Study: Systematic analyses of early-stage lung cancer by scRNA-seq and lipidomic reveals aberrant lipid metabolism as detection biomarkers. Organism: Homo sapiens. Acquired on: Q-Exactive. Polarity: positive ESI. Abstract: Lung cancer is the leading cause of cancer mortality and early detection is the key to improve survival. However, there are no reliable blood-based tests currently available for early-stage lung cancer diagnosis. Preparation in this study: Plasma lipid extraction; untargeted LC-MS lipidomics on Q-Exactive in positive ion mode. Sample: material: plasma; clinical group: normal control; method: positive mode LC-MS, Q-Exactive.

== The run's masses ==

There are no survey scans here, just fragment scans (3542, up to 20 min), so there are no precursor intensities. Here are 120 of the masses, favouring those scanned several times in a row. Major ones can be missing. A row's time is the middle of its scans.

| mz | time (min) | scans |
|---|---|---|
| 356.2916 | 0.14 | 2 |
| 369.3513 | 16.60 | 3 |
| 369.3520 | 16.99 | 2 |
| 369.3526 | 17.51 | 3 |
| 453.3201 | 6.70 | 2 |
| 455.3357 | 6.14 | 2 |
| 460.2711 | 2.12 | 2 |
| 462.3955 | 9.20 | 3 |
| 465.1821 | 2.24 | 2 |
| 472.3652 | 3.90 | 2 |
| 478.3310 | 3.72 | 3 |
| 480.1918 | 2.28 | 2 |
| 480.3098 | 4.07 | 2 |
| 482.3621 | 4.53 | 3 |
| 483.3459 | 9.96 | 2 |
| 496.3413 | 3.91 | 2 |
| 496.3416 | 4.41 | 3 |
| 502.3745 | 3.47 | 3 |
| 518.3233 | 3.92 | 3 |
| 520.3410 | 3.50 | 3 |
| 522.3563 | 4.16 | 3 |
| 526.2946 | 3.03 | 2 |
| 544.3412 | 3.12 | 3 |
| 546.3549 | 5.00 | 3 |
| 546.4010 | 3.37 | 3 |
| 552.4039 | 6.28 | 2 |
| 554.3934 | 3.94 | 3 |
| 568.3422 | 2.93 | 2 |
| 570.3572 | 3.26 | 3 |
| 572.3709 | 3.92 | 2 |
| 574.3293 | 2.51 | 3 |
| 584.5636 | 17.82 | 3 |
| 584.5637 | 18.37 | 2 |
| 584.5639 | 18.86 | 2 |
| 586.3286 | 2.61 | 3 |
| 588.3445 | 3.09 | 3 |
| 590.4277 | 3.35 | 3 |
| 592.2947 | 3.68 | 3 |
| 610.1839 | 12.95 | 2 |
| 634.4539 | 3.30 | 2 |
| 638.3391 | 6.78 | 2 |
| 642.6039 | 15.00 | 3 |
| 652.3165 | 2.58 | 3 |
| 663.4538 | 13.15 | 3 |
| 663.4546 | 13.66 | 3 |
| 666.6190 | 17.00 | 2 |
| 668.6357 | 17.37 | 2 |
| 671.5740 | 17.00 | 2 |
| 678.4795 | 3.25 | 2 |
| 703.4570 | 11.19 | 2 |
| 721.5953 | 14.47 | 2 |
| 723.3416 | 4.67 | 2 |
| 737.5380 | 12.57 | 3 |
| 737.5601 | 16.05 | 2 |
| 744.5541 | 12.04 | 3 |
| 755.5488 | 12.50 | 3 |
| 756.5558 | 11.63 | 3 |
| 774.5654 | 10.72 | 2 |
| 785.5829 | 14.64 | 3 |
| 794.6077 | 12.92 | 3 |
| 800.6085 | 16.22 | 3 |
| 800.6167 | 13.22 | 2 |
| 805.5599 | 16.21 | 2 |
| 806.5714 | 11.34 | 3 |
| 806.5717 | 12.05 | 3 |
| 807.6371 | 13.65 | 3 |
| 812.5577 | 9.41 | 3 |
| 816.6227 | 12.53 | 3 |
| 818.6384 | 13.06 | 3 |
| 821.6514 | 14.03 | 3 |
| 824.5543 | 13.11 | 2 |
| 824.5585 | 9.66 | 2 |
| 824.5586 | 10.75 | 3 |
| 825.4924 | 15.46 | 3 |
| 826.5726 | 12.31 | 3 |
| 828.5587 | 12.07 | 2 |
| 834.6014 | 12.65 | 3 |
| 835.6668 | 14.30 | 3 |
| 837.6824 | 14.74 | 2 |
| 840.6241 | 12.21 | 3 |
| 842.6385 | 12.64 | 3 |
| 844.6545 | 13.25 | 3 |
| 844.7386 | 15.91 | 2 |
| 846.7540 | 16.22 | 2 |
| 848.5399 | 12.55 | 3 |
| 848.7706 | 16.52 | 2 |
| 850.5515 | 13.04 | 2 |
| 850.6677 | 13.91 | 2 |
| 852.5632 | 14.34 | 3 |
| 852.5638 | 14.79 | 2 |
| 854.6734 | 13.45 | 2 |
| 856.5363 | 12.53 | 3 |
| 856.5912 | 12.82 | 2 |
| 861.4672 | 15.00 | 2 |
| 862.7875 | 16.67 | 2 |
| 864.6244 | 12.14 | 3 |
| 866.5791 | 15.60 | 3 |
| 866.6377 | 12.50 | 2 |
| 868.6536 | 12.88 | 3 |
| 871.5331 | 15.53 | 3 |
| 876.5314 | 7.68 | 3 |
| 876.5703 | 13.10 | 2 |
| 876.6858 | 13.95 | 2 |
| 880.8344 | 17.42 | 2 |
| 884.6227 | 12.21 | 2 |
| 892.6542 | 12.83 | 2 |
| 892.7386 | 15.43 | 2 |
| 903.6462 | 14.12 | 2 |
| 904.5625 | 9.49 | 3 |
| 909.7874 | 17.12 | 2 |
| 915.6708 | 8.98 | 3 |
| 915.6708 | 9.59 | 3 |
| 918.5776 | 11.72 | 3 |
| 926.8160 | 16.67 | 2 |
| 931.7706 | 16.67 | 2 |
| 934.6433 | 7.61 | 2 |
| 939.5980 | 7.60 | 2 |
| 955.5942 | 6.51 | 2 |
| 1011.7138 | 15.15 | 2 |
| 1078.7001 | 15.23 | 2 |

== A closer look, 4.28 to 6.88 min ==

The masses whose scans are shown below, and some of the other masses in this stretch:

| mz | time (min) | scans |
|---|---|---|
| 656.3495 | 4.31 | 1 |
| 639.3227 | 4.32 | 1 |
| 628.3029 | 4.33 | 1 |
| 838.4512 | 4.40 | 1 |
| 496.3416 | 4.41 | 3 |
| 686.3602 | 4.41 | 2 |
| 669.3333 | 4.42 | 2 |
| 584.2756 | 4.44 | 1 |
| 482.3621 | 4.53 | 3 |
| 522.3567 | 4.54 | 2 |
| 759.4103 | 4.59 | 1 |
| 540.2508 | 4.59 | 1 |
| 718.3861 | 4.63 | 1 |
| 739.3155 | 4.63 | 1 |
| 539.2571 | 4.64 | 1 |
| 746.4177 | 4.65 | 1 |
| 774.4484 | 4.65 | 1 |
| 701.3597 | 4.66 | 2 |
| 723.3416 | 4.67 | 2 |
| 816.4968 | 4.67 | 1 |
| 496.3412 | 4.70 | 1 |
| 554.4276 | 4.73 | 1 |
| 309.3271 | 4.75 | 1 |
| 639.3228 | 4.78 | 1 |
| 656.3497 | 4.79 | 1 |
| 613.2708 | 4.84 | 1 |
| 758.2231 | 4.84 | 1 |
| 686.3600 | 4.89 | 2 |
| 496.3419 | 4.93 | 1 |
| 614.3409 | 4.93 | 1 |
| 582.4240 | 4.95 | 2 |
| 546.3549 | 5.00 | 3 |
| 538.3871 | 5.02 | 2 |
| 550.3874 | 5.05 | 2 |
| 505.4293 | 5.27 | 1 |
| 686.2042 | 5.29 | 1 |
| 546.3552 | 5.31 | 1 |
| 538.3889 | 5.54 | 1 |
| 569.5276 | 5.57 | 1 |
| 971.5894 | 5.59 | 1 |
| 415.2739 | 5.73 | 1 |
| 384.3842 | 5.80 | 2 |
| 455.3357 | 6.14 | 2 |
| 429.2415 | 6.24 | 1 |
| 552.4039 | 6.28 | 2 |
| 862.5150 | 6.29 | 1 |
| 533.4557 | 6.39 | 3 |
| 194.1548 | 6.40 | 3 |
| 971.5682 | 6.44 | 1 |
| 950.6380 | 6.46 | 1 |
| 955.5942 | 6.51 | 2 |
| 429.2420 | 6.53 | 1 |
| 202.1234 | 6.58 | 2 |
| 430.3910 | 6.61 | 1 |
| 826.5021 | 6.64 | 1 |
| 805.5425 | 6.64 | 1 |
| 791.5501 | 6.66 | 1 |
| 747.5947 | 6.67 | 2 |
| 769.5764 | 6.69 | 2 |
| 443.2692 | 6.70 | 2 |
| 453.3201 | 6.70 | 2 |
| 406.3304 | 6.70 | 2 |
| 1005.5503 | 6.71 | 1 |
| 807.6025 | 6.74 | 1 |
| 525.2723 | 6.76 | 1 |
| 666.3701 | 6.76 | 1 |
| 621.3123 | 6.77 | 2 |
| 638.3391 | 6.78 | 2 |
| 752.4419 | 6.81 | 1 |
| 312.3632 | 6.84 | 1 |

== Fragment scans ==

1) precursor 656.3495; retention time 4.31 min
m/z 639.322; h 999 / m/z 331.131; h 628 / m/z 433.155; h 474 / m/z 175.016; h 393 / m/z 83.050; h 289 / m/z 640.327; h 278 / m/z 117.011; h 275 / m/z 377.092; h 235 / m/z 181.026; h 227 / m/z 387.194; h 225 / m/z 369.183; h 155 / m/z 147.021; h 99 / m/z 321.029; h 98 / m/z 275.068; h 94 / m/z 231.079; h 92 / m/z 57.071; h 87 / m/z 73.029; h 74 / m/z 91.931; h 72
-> Fragments with one fitting formula: 73.029 C3H5O2+, 57.071 C4H9+.

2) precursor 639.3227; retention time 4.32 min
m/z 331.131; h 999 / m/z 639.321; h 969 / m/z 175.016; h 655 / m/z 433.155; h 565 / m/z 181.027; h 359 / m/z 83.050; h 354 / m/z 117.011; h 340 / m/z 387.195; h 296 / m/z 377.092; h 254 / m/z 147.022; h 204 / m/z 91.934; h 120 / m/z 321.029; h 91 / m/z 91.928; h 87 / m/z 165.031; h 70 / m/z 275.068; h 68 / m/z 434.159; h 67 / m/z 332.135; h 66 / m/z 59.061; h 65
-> Fragments with one fitting formula: 59.061 C2H7N2+.

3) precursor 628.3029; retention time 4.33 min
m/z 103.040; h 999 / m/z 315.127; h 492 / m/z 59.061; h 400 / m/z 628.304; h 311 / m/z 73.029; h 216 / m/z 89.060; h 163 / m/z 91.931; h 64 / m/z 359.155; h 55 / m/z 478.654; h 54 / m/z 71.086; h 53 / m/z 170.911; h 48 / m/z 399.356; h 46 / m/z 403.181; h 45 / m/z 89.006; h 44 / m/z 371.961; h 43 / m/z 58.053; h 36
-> Fragments with one fitting formula: 103.040 C4H7O3+, 89.060 C4H9O2+, 73.029 C3H5O2+, 71.086 C5H11+, 59.061 C2H7N2+. Possible markers: 89.060 (polyethylene glycol unit).

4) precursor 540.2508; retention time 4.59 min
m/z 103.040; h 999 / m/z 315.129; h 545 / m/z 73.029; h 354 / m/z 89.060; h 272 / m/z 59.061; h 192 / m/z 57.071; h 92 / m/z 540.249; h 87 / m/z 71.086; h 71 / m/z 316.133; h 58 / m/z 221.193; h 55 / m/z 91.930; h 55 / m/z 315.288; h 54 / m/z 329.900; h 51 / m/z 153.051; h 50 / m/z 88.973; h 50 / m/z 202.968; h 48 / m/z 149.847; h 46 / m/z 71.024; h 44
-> Ion formula probably C25H44Cl2NO7+.
Peaks: 57.071: C4H9+; 71.086: C5H11+; 73.029: C3H5O2+; 103.040: C4H7O3+; 202.968: C8H5Cl2O2+; 315.129: C17H25Cl2O+; 540.249: C25H44Cl2NO7+ precursor

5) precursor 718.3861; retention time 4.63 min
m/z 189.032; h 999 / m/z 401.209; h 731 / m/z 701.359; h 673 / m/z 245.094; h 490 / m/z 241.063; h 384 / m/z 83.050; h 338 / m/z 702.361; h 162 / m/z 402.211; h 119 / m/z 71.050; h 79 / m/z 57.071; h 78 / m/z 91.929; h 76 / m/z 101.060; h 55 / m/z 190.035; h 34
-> Ion C35H62NO10P2+, likely [M+NH4]+ of C35H58O10P2; structure open.
Peaks: 57.071: C4H9+; 71.050: C4H7O+; 83.050: C5H7O+; 101.060: C5H9O2+; 189.032: C7H10O4P+; 241.063: C11H14O4P+; 245.094: C11H18O4P+; 401.209: C20H34O6P+; 701.359: C35H59O10P2+ (NH3 lost)
Structure candidates for C35H58O10P2 [M+NH4]+, most likely first: COP(=O)(OCC(CO)(CO)COP(=O)(OC)Oc1ccc(C(C)(C)C)cc1C(C)(C)C)Oc1ccc(C(C)(C)C)cc1C(C)(C)C (in silico), p=13%; not listed, p=87%

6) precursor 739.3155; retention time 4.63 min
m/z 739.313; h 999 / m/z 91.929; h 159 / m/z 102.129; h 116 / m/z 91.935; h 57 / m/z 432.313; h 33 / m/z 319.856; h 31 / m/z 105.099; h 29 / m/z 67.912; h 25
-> Elutes with scan 5, and together they fit one molecule, C35H58O10P2, as [M+NH4]+ there and [M+K]+ here. That would make the ion C35H58KO10P2+.

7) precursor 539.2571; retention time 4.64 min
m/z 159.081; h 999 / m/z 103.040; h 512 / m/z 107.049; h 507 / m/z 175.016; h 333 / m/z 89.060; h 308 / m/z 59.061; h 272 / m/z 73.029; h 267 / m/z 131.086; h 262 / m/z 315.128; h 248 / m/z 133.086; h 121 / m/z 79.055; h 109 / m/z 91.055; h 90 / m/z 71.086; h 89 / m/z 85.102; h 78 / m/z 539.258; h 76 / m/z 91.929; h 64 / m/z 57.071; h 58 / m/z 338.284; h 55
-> Fragments with one fitting formula: 131.086 C10H11+, 103.040 C4H7O3+, 91.055 C7H7+, 89.060 C4H9O2+, 85.102 C6H13+, 79.055 C6H7+, 73.029 C3H5O2+, 71.086 C5H11+, 59.061 C2H7N2+, 57.071 C4H9+. Possible markers: 89.060 (polyethylene glycol unit). Formula candidates: C21H39N4O12+, score 0.09.

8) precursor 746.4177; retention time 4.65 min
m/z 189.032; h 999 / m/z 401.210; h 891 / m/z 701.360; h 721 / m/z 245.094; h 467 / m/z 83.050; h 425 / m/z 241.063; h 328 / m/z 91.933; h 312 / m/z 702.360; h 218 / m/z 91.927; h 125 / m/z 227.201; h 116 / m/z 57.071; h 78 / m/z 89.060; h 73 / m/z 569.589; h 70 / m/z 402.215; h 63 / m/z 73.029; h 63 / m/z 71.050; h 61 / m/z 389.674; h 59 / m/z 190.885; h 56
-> Mass differences fit C2H7N to 701.360. Fragments with one fitting formula: 89.060 C4H9O2+, 83.050 C5H7O+, 73.029 C3H5O2+, 57.071 C4H9+.

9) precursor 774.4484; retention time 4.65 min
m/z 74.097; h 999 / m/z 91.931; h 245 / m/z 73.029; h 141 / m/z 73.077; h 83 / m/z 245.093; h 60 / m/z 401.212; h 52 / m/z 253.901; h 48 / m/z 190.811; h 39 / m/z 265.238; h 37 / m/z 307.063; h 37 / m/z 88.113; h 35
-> Fragments with one fitting formula: 74.097 C4H12N+, 73.077 C3H9N2+, 73.029 C3H5O2+.

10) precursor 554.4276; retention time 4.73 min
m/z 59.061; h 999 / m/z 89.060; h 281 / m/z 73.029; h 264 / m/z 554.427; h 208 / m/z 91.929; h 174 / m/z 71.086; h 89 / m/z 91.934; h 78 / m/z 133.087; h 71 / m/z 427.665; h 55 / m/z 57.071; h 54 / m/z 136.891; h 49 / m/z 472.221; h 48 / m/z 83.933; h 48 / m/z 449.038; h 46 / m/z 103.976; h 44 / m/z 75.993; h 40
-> Fragments with one fitting formula: 89.060 C4H9O2+, 73.029 C3H5O2+, 71.086 C5H11+, 59.061 C2H7N2+, 57.071 C4H9+. Possible markers: 89.060 (polyethylene glycol unit).

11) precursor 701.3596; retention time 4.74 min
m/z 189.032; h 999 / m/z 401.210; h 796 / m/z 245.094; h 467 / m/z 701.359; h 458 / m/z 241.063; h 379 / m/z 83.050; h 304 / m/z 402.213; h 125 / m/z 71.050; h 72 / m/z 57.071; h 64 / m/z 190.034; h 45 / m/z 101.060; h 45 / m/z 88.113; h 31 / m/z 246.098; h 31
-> Comes out with scan 5, and together they fit one molecule, C35H58O10P2, as [M+NH4]+ there and [M+H]+ here. The ion is then C35H59O10P2+.
Peaks: 57.071: C4H9+; 71.050: C4H7O+; 83.050: C5H7O+; 101.060: C5H9O2+; 189.032: C7H10O4P+; 241.063: C11H14O4P+; 245.094: C11H18O4P+; 401.210: C20H34O6P+; 701.359: C35H59O10P2+ precursor

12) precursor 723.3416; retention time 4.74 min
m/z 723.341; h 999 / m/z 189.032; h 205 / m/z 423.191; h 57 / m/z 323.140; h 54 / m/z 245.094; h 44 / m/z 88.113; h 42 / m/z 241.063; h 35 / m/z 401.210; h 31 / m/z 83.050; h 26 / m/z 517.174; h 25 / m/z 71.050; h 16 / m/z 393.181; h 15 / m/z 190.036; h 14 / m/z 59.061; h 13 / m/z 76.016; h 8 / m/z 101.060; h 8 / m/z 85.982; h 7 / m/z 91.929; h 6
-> Appears at about the same time as scan 5, and together they fit one molecule, C35H58O10P2, as [M+NH4]+ there and [M+Na]+ here. That would make the ion C35H58NaO10P2+.
Peaks: 71.050: C4H7O+; 83.050: C5H7O+; 517.174: C21H36NaO9P2+; 723.341: C35H58NaO10P2+ precursor
Structure candidates for C35H58O10P2 [M+Na]+, most likely first: COP(=O)(OC)OCC(CO)(CO)COP(=O)(Oc1ccc(C(C)(C)C)cc1C(C)(C)C)Oc1ccc(C(C)(C)C)cc1C(C)(C)C (in silico), p=12%; not listed, p=88%

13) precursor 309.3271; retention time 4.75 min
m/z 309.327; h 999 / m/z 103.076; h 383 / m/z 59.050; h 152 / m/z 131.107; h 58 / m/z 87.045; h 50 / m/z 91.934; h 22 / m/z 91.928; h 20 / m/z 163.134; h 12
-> Fragments with one fitting formula: 87.045 C4H7O2+, 59.050 C3H7O+.

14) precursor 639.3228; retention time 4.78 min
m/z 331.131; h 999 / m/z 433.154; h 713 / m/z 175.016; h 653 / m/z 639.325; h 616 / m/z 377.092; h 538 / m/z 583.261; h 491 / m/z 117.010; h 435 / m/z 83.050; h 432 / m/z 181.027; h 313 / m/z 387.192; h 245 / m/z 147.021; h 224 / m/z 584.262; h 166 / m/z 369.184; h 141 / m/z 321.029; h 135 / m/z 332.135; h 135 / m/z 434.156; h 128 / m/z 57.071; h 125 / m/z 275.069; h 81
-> Mass differences fit C4H8 to 583.261. Fragments with one fitting formula: 57.071 C4H9+.

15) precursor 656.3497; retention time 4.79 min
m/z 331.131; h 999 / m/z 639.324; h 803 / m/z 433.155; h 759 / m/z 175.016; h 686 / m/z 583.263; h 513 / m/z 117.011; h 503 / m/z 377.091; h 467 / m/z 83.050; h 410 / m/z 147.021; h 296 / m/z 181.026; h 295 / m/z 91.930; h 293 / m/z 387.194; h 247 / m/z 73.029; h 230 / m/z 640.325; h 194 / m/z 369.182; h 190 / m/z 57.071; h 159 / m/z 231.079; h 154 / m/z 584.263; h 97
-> Mass differences fit NH3 to 639.324. Fragments with one fitting formula: 73.029 C3H5O2+, 57.071 C4H9+.

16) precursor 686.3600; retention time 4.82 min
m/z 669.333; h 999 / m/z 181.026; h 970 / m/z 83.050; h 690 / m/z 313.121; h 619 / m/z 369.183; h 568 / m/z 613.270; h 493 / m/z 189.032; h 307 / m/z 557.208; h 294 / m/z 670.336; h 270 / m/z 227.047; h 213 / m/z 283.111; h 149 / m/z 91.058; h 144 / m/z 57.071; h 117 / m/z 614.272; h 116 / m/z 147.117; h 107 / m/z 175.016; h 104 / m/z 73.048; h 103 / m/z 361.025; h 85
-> Ion C34H58NO9P2+, likely [M+NH4]+ of C34H54O9P2; structure open.
Peaks: 57.071: C4H9+; 83.050: C5H7O+; 147.117: C11H15+; 175.016: C6H8O4P+; 181.026: C5H10O5P+; 189.032: C7H10O4P+; 227.047: C10H12O4P+; 283.111: C14H20O4P+; 313.121: C15H22O5P+; 361.025: C13H15O8P2+; 369.183: C19H30O5P+; 557.208: C26H39O9P2+; 613.270: C30H47O9P2+ (C4H11N lost); 669.333: C34H55O9P2+ (NH3 lost)

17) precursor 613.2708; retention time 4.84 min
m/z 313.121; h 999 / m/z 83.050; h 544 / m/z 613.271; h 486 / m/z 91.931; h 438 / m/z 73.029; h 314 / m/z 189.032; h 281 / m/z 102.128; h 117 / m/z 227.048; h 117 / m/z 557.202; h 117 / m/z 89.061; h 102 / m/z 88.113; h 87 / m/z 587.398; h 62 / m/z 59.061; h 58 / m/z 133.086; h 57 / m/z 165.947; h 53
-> Fragments with one fitting formula: 102.128 C6H16N+, 89.061 C4H9O2+, 88.113 C5H14N+, 73.029 C3H5O2+, 59.061 C2H7N2+.

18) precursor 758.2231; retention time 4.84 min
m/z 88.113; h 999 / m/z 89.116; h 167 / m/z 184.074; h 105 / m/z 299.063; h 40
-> Reads as siloxane background ion. This scan alone may not settle the call.

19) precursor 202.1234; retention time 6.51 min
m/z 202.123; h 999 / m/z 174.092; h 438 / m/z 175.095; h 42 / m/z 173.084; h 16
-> [M+H]+ of C13H15NO; best candidate, uncertain: 6-ethoxy-2,4-dimethylquinoline, CCOc1ccc2nc(C)cc(C)c2c1. Likely class: Quinolines and derivatives.
Peaks: 174.092: C11H12NO+ (C2H4 lost); 202.123: C13H16NO+ precursor
Structure candidates for C13H15NO [M+H]+, most likely first: 6-ethoxy-2,4-dimethylquinoline, CCOc1ccc2nc(C)cc(C)c2c1, p=67%; not listed, p=33%

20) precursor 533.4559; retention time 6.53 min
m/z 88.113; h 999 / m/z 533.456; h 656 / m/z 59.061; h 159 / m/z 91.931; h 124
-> Ion formula C32H62NaO4+; adduct and structure open. This ion alone may not settle the call. Some main peaks are unassigned, so the spectrum may be mixed.

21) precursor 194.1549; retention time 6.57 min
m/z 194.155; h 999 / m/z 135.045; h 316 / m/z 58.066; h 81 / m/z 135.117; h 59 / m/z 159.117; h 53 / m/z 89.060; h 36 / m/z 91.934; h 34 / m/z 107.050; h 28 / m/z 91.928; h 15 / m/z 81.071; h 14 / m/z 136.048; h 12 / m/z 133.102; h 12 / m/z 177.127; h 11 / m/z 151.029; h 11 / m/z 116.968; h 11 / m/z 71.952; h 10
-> Ion C12H20NO+, likely [M+H]+ of C12H19NO; structure open.

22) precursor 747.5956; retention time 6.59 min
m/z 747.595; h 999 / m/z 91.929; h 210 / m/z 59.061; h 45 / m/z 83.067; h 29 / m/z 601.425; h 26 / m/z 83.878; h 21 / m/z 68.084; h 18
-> Ion formula probably C42H84O8P+. This scan alone may not settle the call.

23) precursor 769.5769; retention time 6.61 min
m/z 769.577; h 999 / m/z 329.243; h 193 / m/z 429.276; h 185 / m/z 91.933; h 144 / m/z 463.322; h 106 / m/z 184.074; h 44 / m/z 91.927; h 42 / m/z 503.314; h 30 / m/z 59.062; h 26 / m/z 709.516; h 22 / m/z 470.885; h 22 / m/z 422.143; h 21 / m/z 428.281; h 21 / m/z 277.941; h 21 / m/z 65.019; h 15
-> Ion formula probably C44H82O8P+. This ion alone may not settle the call.
Peaks: 429.276: C23H42O5P+; 463.322: C24H48O6P+; 503.314: C26H48O7P+; 709.516: C41H74O7P+ (C3H8O lost); 769.577: C44H82O8P+ precursor

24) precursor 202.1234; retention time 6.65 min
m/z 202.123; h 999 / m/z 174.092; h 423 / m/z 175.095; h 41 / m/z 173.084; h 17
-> [M+H]+ of C13H15NO; best candidate, uncertain: 6-ethoxy-2,4-dimethylquinoline, CCOc1ccc2nc(C)cc(C)c2c1.
Peaks: 174.092: C11H12NO+ (C2H4 lost); 202.123: C13H16NO+ precursor
Structure candidates for C13H15NO [M+H]+, most likely first: 6-ethoxy-2,4-dimethylquinoline, CCOc1ccc2nc(C)cc(C)c2c1, p=66%; not listed, p=34%

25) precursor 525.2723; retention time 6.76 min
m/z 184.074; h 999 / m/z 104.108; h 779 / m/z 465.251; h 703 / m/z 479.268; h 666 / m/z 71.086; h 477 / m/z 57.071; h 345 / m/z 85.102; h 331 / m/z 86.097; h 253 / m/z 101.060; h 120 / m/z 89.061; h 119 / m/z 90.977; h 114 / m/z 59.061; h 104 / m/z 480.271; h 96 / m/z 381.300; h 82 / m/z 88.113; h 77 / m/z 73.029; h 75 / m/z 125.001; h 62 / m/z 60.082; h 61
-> Mass differences fit CH2O2 to 479.268, C2H4O2 to 465.251. Fragments with one fitting formula: 104.108 C5H14NO+, 89.061 C4H9O2+, 88.113 C5H14N+, 86.097 C5H12N+, 85.102 C6H13+, 73.029 C3H5O2+, 71.086 C5H11+, 60.082 C3H10N+, 59.061 C2H7N2+, 57.071 C4H9+. Possible markers: 104.108 (choline).

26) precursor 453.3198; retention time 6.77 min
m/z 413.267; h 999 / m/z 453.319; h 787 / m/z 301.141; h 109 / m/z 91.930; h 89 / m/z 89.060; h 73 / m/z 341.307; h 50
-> Ion formula probably C24H46NaO6+. This scan alone may not settle the call. Some main peaks are unassigned, so the spectrum may be mixed.

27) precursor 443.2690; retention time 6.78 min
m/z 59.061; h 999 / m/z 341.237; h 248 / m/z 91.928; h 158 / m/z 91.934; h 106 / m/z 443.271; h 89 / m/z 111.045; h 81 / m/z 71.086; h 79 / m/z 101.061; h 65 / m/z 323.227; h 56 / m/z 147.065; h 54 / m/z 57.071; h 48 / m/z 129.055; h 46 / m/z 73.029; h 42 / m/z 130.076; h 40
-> Fragments with one fitting formula: 101.061 C5H9O2+, 71.086 C5H11+, 59.061 C2H7N2+.

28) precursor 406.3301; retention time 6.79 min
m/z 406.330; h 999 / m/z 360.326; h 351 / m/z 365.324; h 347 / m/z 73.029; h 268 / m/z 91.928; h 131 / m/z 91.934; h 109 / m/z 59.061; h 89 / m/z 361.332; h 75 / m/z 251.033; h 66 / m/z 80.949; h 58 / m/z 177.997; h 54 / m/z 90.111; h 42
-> Mass differences fit CH2O2 to 360.326. Fragments with one fitting formula: 73.029 C3H5O2+, 59.061 C2H7N2+.

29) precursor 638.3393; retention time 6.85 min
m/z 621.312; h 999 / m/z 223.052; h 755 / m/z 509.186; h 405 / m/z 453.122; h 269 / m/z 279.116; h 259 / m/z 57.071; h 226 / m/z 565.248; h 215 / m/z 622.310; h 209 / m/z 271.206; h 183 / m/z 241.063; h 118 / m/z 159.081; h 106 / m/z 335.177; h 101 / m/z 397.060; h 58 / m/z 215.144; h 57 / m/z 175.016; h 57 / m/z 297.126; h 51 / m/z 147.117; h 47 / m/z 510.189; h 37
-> Ion formula probably C33H54NO7P2+.
Peaks: 57.071: C4H9+; 147.117: C11H15+; 159.081: C11H11O+; 175.016: C6H8O4P+; 215.144: C15H19O+; 241.063: C11H14O4P+; 271.206: C19H27O+; 297.126: C15H22O4P+; 397.060: C17H19O7P2+; 453.122: C21H27O7P2+; 509.186: C25H35O7P2+; 565.248: C29H43O7P2+ (C4H11N lost); 621.312: C33H51O7P2+ (NH3 lost); 622.310: C32H50NO7P2+ (CH4 lost)

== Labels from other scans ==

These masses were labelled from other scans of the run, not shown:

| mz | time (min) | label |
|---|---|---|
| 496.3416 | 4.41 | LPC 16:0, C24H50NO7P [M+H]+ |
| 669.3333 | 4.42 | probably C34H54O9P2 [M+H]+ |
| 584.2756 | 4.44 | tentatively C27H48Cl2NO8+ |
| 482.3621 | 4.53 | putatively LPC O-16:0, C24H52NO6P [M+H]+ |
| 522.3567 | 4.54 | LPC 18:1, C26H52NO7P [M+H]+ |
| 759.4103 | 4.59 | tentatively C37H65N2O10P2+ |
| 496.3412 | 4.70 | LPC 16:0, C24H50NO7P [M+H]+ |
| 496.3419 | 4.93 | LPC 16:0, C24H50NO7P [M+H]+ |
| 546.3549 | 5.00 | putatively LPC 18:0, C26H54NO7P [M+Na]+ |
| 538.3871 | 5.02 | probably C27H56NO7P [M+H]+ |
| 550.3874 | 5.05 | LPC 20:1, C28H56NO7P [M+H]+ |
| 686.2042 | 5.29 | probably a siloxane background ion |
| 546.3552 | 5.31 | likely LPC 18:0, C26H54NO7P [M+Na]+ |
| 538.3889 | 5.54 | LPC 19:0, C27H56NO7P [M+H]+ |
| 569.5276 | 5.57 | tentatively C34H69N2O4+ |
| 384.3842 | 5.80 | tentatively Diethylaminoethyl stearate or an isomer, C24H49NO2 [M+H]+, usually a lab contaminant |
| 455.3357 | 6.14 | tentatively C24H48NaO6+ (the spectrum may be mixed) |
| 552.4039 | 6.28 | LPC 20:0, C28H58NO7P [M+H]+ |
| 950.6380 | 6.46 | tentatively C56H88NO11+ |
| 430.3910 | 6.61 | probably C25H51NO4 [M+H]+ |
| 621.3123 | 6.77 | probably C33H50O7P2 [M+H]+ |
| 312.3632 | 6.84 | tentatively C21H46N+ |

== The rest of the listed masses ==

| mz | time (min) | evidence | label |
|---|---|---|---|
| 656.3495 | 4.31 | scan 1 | unassigned |
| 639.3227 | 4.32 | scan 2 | unassigned |
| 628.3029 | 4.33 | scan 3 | unassigned |
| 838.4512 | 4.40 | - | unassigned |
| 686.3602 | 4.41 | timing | probably [M+NH4]+ of the molecule that gives 669.3333 (C34H54O9P2) |
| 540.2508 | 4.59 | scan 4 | tentatively C25H44Cl2NO7+ |
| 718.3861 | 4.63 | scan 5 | probably C35H58O10P2 [M+NH4]+ |
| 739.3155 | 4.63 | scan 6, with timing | probably [M+K]+ of the molecule that gives 718.3861 (C35H58O10P2) |
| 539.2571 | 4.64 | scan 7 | unassigned |
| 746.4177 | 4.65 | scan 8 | unassigned |
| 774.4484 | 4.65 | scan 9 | unassigned |
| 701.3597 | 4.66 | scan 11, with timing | probably [M+H]+ of the molecule that gives 718.3861 (C35H58O10P2) |
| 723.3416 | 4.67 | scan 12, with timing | probably [M+Na]+ of the molecule that gives 718.3861 (C35H58O10P2) |
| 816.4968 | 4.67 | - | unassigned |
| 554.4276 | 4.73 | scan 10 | unassigned |
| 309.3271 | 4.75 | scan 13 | unassigned |
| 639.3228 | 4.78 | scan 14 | unassigned |
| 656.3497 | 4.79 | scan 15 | unassigned |
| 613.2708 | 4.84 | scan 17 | unassigned |
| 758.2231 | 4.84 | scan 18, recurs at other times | probably a siloxane background ion (perhaps background, or a peak's tail) |
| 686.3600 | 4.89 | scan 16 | probably C34H54O9P2 [M+NH4]+ |
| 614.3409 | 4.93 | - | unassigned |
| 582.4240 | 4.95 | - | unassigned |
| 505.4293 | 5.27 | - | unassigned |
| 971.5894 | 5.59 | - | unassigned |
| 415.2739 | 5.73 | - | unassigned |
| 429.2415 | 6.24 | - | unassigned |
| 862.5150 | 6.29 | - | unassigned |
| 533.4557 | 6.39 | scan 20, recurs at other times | probably C32H62NaO4+ (the spectrum may be mixed) (perhaps background, or a peak's tail) |
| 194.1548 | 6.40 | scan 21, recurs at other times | probably C12H19NO [M+H]+ (perhaps background, or a peak's tail) |
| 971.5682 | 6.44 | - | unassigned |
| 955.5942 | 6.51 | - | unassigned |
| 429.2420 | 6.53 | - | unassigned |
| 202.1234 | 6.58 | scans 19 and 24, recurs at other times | tentatively 6-ethoxy-2,4-dimethylquinoline, C13H15NO [M+H]+ (perhaps background, or a peak's tail) |
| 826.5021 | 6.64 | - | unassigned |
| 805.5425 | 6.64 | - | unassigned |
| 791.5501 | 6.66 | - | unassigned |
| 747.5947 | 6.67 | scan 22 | tentatively C42H84O8P+ |
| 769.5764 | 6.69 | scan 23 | tentatively C44H82O8P+ |
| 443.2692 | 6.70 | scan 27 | unassigned |
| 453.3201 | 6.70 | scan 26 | tentatively C24H46NaO6+ (the spectrum may be mixed) |
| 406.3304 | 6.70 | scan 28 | unassigned |
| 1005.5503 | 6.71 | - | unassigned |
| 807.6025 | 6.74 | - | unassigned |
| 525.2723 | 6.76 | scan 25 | unassigned |
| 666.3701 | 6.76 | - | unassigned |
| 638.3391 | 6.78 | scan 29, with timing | probably [M+NH4]+ of the molecule that gives 621.3123 (C33H50O7P2) |
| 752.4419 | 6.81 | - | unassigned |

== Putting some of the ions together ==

- At 4.42 min, 2 masses probably come from one molecule, C34H54O9P2: 669.3333 [M+H]+ and 686.3602 [M+NH4]+.
- At 4.63 min, 4 masses probably come from one molecule, C35H58O10P2: 718.3861 [M+NH4]+, 701.3597 [M+H]+, 723.3416 [M+Na]+ and 739.3155 [M+K]+.
- At 6.77 min, 2 masses probably come from one molecule, C33H50O7P2: 621.3123 [M+H]+ and 638.3391 [M+NH4]+.